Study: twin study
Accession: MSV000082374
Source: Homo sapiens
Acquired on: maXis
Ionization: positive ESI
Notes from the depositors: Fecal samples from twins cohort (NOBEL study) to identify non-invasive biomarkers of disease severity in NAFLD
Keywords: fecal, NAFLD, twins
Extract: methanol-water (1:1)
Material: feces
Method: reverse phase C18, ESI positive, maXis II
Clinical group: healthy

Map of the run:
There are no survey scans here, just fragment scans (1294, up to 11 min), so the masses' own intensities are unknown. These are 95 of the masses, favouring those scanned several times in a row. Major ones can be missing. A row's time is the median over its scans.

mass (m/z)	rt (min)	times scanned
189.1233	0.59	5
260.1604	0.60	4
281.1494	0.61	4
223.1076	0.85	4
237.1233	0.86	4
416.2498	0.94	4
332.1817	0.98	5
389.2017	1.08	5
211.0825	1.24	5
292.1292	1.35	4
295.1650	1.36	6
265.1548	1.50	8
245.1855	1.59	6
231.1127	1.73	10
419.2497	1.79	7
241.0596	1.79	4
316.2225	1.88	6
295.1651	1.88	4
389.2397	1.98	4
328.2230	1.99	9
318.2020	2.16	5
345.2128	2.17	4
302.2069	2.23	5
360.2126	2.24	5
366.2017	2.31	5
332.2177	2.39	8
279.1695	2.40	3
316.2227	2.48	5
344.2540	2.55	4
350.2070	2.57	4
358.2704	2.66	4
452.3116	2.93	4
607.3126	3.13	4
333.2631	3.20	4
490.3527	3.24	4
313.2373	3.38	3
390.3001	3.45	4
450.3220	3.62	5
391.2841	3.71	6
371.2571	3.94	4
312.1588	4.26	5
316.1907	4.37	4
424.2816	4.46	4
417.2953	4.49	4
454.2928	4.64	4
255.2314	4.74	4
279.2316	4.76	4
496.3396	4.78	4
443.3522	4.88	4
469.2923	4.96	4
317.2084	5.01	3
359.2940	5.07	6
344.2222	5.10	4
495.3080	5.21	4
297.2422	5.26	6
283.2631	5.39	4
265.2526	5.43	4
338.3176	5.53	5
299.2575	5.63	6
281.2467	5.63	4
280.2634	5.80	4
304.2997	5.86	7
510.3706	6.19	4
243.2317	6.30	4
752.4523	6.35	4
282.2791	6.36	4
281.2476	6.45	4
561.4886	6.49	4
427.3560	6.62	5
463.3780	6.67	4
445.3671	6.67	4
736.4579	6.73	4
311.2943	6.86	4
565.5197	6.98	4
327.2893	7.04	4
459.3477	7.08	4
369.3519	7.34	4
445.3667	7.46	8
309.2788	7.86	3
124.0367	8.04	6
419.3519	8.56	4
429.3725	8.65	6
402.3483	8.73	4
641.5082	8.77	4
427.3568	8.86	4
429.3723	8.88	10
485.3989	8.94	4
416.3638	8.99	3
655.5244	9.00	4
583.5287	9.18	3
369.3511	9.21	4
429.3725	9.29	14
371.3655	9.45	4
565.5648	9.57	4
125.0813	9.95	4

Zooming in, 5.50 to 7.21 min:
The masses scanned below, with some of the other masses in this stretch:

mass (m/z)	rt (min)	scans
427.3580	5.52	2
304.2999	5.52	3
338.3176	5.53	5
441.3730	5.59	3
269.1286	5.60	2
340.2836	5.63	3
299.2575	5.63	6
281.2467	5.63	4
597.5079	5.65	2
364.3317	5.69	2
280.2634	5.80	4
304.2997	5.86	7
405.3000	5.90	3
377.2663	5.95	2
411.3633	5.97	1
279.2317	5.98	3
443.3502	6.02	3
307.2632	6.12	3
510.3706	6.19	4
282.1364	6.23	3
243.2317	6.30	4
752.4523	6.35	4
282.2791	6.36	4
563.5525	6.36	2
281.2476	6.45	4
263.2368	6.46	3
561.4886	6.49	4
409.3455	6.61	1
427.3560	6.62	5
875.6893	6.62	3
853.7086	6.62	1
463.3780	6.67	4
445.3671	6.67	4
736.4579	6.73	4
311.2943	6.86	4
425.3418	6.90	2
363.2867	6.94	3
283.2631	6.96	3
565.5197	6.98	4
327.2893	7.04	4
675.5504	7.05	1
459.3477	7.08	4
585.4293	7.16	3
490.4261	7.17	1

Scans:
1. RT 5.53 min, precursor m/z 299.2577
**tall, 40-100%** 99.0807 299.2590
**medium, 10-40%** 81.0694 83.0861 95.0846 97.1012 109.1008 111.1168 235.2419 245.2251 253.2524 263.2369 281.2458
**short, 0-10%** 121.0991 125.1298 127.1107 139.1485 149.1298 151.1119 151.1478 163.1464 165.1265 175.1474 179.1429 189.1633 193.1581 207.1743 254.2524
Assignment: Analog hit: FA 18:2;O | [M+H]+ | delta +2.0157 | +H2. Formula C18H34O3, [M+H]+. The scaffold is a hypothesis.
Annotated peaks: 299.2590: C18H35O3+ precursor; 281.2458: C18H33O2+; 263.2369: C18H31O+; 253.2524: C17H33O+; 245.2251: C18H29+; 235.2419: C17H31+; 151.1478: C11H19+; 151.1119: C10H15O+; 139.1485: C10H19+; 127.1107: C8H15O+; 111.1168: C8H15+; 109.1008: C8H13+; 99.0807: C6H11O+; 97.1012: C7H13+; 95.0846: C7H11+; 83.0861: C6H11+; 81.0694: C6H9+

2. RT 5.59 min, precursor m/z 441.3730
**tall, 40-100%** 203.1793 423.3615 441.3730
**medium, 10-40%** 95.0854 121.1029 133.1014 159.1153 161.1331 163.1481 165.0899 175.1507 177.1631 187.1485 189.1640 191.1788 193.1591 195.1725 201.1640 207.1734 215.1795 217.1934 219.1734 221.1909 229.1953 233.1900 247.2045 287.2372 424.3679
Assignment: The ion is C30H49O2+. Confidence 1.00. Class: Prenol lipids.
Annotated peaks: 441.3730: C30H49O2+ precursor; 424.3679: C30H48O+•; 423.3615: C30H47O+; 247.2045: C17H27O+; 233.1900: C16H25O+; 219.1734: C15H23O+; 217.1934: C16H25+; 215.1795: C16H23+; 207.1734: C14H23O+; 203.1793: C15H23+; 191.1788: C14H23+; 189.1640: C14H21+; 177.1631: C13H21+; 165.0899: C10H13O2+; 163.1481: C12H19+; 159.1153: C12H15+; 133.1014: C10H13+; 95.0854: C7H11+

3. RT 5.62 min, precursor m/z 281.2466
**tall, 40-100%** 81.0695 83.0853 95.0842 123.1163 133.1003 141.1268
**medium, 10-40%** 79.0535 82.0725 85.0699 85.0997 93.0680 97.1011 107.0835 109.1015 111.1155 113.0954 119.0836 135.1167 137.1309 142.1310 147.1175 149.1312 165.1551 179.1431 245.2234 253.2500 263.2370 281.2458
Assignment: Appears at about the same time as scan 1, and the two masses fit one molecule, C18H34O3, as [M+H]+ there and [M+H-H2O]+ here. So this ion is probably C18H33O2+.
Annotated peaks: 281.2458: C18H33O2+ precursor; 263.2370: C18H31O+; 179.1431: C12H19O+; 149.1312: C11H17+; 141.1268: C9H17O+; 135.1167: C10H15+; 133.1003: C10H13+; 123.1163: C9H15+; 113.0954: C7H13O+; 111.1155: C8H15+; 109.1015: C8H13+; 97.1011: C7H13+; 83.0853: C6H11+; 81.0695: C6H9+; 79.0535: C6H7+

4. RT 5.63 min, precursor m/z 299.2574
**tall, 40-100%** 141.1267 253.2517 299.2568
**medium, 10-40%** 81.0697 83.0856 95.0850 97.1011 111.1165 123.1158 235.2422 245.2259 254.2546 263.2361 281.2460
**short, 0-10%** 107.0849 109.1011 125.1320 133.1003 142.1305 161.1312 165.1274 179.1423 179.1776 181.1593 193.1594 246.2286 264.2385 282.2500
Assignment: The ion is C18H35O3+. Confidence 1.00. Class: Fatty Acyls.
Annotated peaks: 299.2568: C18H35O3+ precursor; 281.2460: C18H33O2+; 263.2361: C18H31O+; 253.2517: C17H33O+; 245.2259: C18H29+; 235.2422: C17H31+; 161.1312: C12H17+; 141.1267: C9H17O+; 133.1003: C10H13+; 125.1320: C9H17+; 123.1158: C9H15+; 111.1165: C8H15+; 109.1011: C8H13+; 107.0849: C8H11+; 97.1011: C7H13+; 95.0850: C7H11+; 83.0856: C6H11+; 81.0697: C6H9+

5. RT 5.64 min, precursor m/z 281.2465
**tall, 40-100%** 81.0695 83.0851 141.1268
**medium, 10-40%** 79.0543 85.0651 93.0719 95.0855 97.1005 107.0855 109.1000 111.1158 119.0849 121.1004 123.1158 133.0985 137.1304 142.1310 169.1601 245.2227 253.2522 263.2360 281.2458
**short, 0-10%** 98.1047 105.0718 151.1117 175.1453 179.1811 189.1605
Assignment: Appears at about the same time as scan 1, and together they fit one molecule, C18H34O3, as [M+H]+ there and [M+H-H2O]+ here. The ion is then C18H33O2+.
Annotated peaks: 281.2458: C18H33O2+ precursor; 263.2360: C18H31O+; 253.2522: C17H33O+; 151.1117: C10H15O+; 141.1268: C9H17O+; 123.1158: C9H15+; 121.1004: C9H13+; 119.0849: C9H11+; 111.1158: C8H15+; 109.1000: C8H13+; 107.0855: C8H11+; 97.1005: C7H13+; 95.0855: C7H11+; 85.0651: C5H9O+; 83.0851: C6H11+; 81.0695: C6H9+; 79.0543: C6H7+

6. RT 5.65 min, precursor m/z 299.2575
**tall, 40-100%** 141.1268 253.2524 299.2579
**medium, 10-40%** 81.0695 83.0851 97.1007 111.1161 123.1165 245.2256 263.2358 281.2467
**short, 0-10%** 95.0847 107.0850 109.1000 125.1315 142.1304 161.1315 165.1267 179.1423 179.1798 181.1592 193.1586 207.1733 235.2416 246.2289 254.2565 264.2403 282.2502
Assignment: The ion is C18H35O3+. Confidence 1.00. Class: Fatty Acyls.
Annotated peaks: 299.2579: C18H35O3+ precursor; 281.2467: C18H33O2+; 263.2358: C18H31O+; 253.2524: C17H33O+; 245.2256: C18H29+; 235.2416: C17H31+; 161.1315: C12H17+; 141.1268: C9H17O+; 125.1315: C9H17+; 123.1165: C9H15+; 111.1161: C8H15+; 109.1000: C8H13+; 107.0850: C8H11+; 97.1007: C7H13+; 95.0847: C7H11+; 83.0851: C6H11+; 81.0695: C6H9+

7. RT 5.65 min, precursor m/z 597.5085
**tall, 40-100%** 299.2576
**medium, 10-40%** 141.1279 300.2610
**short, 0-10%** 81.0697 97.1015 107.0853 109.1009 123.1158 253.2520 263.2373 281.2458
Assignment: Appears at about the same time as scan 1, and the two masses fit one molecule, C18H34O3, as [M+H]+ there and [2M+H]+ here. That would make the ion C36H69O6+.
Annotated peaks: 299.2576: C18H35O3+; 281.2458: C18H33O2+; 253.2520: C17H33O+; 123.1158: C9H15+; 109.1009: C8H13+; 107.0853: C8H11+; 97.1015: C7H13+; 81.0697: C6H9+

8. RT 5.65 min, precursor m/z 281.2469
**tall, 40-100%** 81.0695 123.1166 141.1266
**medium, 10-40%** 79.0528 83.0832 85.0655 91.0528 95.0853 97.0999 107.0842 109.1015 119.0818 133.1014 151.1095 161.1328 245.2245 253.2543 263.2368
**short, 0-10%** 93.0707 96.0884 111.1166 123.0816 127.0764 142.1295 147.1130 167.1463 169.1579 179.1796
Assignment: Comes out with scan 1, and the two masses fit one molecule, C18H34O3, as [M+H]+ there and [M+H-H2O]+ here. So this ion is probably C18H33O2+.
Annotated peaks: 263.2368: C18H31O+; 245.2245: C18H29+; 179.1796: C13H23+; 169.1579: C11H21O+; 141.1266: C9H17O+; 133.1014: C10H13+; 123.1166: C9H15+; 111.1166: C8H15+; 109.1015: C8H13+; 107.0842: C8H11+; 97.0999: C7H13+; 95.0853: C7H11+; 81.0695: C6H9+

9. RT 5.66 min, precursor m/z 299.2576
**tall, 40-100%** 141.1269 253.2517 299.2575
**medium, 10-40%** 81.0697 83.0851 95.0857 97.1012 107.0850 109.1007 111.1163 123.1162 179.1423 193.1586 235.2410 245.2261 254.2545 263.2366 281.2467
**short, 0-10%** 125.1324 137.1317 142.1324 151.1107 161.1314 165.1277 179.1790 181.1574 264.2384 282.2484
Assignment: The ion is C18H35O3+. Confidence 1.00. Class: Fatty Acyls.
Annotated peaks: 299.2575: C18H35O3+ precursor; 281.2467: C18H33O2+; 263.2366: C18H31O+; 253.2517: C17H33O+; 245.2261: C18H29+; 235.2410: C17H31+; 181.1574: C12H21O+; 179.1790: C13H23+; 161.1314: C12H17+; 151.1107: C10H15O+; 141.1269: C9H17O+; 137.1317: C10H17+; 125.1324: C9H17+; 123.1162: C9H15+; 111.1163: C8H15+; 109.1007: C8H13+; 107.0850: C8H11+; 97.1012: C7H13+; 95.0857: C7H11+; 83.0851: C6H11+; 81.0697: C6H9+

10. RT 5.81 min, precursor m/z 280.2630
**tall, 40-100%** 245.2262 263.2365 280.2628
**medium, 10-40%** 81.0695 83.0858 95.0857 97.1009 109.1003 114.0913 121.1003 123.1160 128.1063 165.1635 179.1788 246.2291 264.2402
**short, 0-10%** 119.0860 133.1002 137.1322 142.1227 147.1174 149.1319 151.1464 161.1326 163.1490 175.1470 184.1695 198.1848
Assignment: The ion is C18H34NO+. Confidence 1.00.
Annotated peaks: 280.2628: C18H34NO+ precursor; 263.2365: C18H31O+; 245.2262: C18H29+; 198.1848: C12H24NO+; 184.1695: C11H22NO+; 179.1788: C13H23+; 165.1635: C12H21+; 149.1319: C11H17+; 142.1227: C8H16NO+; 137.1322: C10H17+; 133.1002: C10H13+; 128.1063: C7H14NO+; 123.1160: C9H15+; 121.1003: C9H13+; 119.0860: C9H11+; 114.0913: C6H12NO+; 109.1003: C8H13+; 97.1009: C7H13+; 95.0857: C7H11+; 83.0858: C6H11+; 81.0695: C6H9+

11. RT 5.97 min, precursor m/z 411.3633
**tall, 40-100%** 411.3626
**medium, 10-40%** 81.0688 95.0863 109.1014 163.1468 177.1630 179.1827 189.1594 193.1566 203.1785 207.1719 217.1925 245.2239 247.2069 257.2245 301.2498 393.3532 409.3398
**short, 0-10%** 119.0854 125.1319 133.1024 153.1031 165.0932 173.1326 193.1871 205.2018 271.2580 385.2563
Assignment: By mass alone: 173.1326 C13H17+, 125.1319 C9H17+, 119.0854 C9H11+, 109.1014 C8H13+.

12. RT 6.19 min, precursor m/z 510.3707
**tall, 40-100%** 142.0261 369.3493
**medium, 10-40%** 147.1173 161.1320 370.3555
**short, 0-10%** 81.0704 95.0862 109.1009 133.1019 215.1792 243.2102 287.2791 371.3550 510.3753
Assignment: [M+H]+ of C29H52NO4P; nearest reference CC(C)CCCC(C)C1CCC2C3CC=C4CC(OP(=O)(O)OCCN)CCC4(C)C3CCC12C, or a close isomer.
Annotated peaks: 369.3493: C27H45+; 243.2102: C18H27+; 215.1792: C16H23+; 161.1320: C12H17+; 142.0261: C2H9NO4P+; 109.1009: C8H13+; 81.0704: C6H9+

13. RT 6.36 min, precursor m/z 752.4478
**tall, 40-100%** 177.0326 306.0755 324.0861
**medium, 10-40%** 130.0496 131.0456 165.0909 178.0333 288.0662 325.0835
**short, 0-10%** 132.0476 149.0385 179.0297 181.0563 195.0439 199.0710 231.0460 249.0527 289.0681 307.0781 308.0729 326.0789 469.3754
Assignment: By mass alone: 165.0909 C10H13O2+, 130.0496 C5H8NO3+.

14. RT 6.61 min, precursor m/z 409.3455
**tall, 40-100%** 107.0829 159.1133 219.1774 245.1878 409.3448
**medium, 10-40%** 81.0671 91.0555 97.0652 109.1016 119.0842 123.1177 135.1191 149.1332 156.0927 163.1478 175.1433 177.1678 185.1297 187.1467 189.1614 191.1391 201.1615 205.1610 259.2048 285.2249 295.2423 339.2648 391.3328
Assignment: Ion formula probably C29H45O+. Another ion of the same compound would help confirm this. Some main peaks are unassigned, so the spectrum may be mixed.

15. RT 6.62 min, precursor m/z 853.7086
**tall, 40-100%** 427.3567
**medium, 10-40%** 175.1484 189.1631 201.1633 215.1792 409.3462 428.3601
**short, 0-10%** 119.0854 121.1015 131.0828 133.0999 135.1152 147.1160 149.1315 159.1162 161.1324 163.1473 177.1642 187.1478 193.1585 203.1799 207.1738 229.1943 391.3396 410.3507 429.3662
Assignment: The ion is C58H93O4+. Confidence 0.93.
Annotated peaks: 427.3567: C29H47O2+; 409.3462: C29H45O+; 229.1943: C17H25+; 215.1792: C16H23+; 207.1738: C14H23O+; 201.1633: C15H21+; 193.1585: C13H21O+; 189.1631: C14H21+; 187.1478: C14H19+; 175.1484: C13H19+; 163.1473: C12H19+; 161.1324: C12H17+; 159.1162: C12H15+; 149.1315: C11H17+; 147.1160: C11H15+; 133.0999: C10H13+; 121.1015: C9H13+; 119.0854: C9H11+

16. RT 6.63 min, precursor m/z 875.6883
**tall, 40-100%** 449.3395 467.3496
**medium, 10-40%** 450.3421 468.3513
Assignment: The ion is C58H92NaO4+. Another ion of the same compound would help confirm this. Confidence 0.91.
Annotated peaks: 449.3395: C31H45O2+

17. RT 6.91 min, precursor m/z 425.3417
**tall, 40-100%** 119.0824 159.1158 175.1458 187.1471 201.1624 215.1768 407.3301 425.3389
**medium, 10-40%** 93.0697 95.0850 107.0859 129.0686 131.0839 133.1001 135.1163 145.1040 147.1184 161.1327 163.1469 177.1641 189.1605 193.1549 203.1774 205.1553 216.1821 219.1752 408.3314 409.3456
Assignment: The ion is C29H45O2+. A better scan would help confirm this.

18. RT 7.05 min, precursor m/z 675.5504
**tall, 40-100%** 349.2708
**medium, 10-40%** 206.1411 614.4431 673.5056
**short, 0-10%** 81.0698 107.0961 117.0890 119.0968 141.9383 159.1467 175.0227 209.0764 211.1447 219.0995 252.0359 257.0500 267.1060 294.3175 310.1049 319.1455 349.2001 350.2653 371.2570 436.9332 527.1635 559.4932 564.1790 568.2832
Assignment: By mass alone: 81.0698 C6H9+.

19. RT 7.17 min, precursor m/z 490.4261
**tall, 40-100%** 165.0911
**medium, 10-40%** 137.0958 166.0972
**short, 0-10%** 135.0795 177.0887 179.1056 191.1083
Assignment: The ion is C31H56NO3+. Confidence 0.91. Class: Prenol lipids.
Annotated peaks: 179.1056: C11H15O2+; 165.0911: C10H13O2+; 137.0958: C9H13O+; 135.0795: C9H11O+
Chance of each structure for C31H52O3 [M+NH4]+: alpha-TOCHOPHERYL ACETATE, CC(=O)Oc1c(C)c(C)c2c(c1C)CCC(C)(CCCC(C)CCCC(C)CCCC(C)C)O2 36%; none of these 64%

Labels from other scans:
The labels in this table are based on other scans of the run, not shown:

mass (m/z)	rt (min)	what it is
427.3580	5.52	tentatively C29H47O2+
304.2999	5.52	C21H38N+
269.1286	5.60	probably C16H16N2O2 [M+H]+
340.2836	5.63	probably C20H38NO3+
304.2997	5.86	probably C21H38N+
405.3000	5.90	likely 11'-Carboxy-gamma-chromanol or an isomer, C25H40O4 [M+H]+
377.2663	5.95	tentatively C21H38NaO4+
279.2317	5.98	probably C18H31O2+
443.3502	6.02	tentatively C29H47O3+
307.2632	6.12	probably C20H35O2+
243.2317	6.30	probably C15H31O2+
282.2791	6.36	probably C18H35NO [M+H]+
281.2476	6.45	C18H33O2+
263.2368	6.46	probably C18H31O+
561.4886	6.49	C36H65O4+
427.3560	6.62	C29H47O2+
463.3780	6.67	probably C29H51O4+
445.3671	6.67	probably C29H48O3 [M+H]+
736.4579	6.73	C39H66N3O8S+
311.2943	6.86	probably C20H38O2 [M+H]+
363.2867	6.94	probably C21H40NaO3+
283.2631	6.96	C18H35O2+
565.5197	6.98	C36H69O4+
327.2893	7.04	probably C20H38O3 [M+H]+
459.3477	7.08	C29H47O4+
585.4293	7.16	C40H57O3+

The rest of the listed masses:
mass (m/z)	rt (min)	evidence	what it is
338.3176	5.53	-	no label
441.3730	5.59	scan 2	C30H49O2+
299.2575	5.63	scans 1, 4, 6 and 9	probably C18H34O3 [M+H]+
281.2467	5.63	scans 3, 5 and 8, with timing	probably [M+H-H2O]+ of the molecule that gives 299.2575 (C18H34O3)
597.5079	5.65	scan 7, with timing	probably [2M+H]+ of the molecule that gives 299.2575 (C18H34O3)
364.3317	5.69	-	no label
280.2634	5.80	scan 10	C18H34NO+
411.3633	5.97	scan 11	no label
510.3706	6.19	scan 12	tentatively CC(C)CCCC(C)C1CCC2C3CC=C4CC(OP(=O)(O)OCCN)CCC4(C)C3CCC12C or an isomer, C29H52NO4P [M+H]+
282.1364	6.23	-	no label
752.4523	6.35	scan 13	no label
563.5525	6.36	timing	probably [2M+H]+ of the molecule that gives 282.2791 (C18H35NO)
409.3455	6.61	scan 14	tentatively C29H45O+ (the spectrum may be mixed)
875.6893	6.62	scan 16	probably C58H92NaO4+
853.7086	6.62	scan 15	C58H93O4+
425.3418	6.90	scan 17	probably C29H45O2+
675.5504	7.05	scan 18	no label
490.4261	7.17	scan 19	C31H56NO3+

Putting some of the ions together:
- At 5.63 min, 3 masses probably come from one molecule, C18H34O3: 299.2575 [M+H]+, 281.2467 [M+H-H2O]+ and 597.5079 [2M+H]+.
- At 6.36 min, 2 masses probably come from one molecule, C18H35NO: 282.2791 [M+H]+ and 563.5525 [2M+H]+.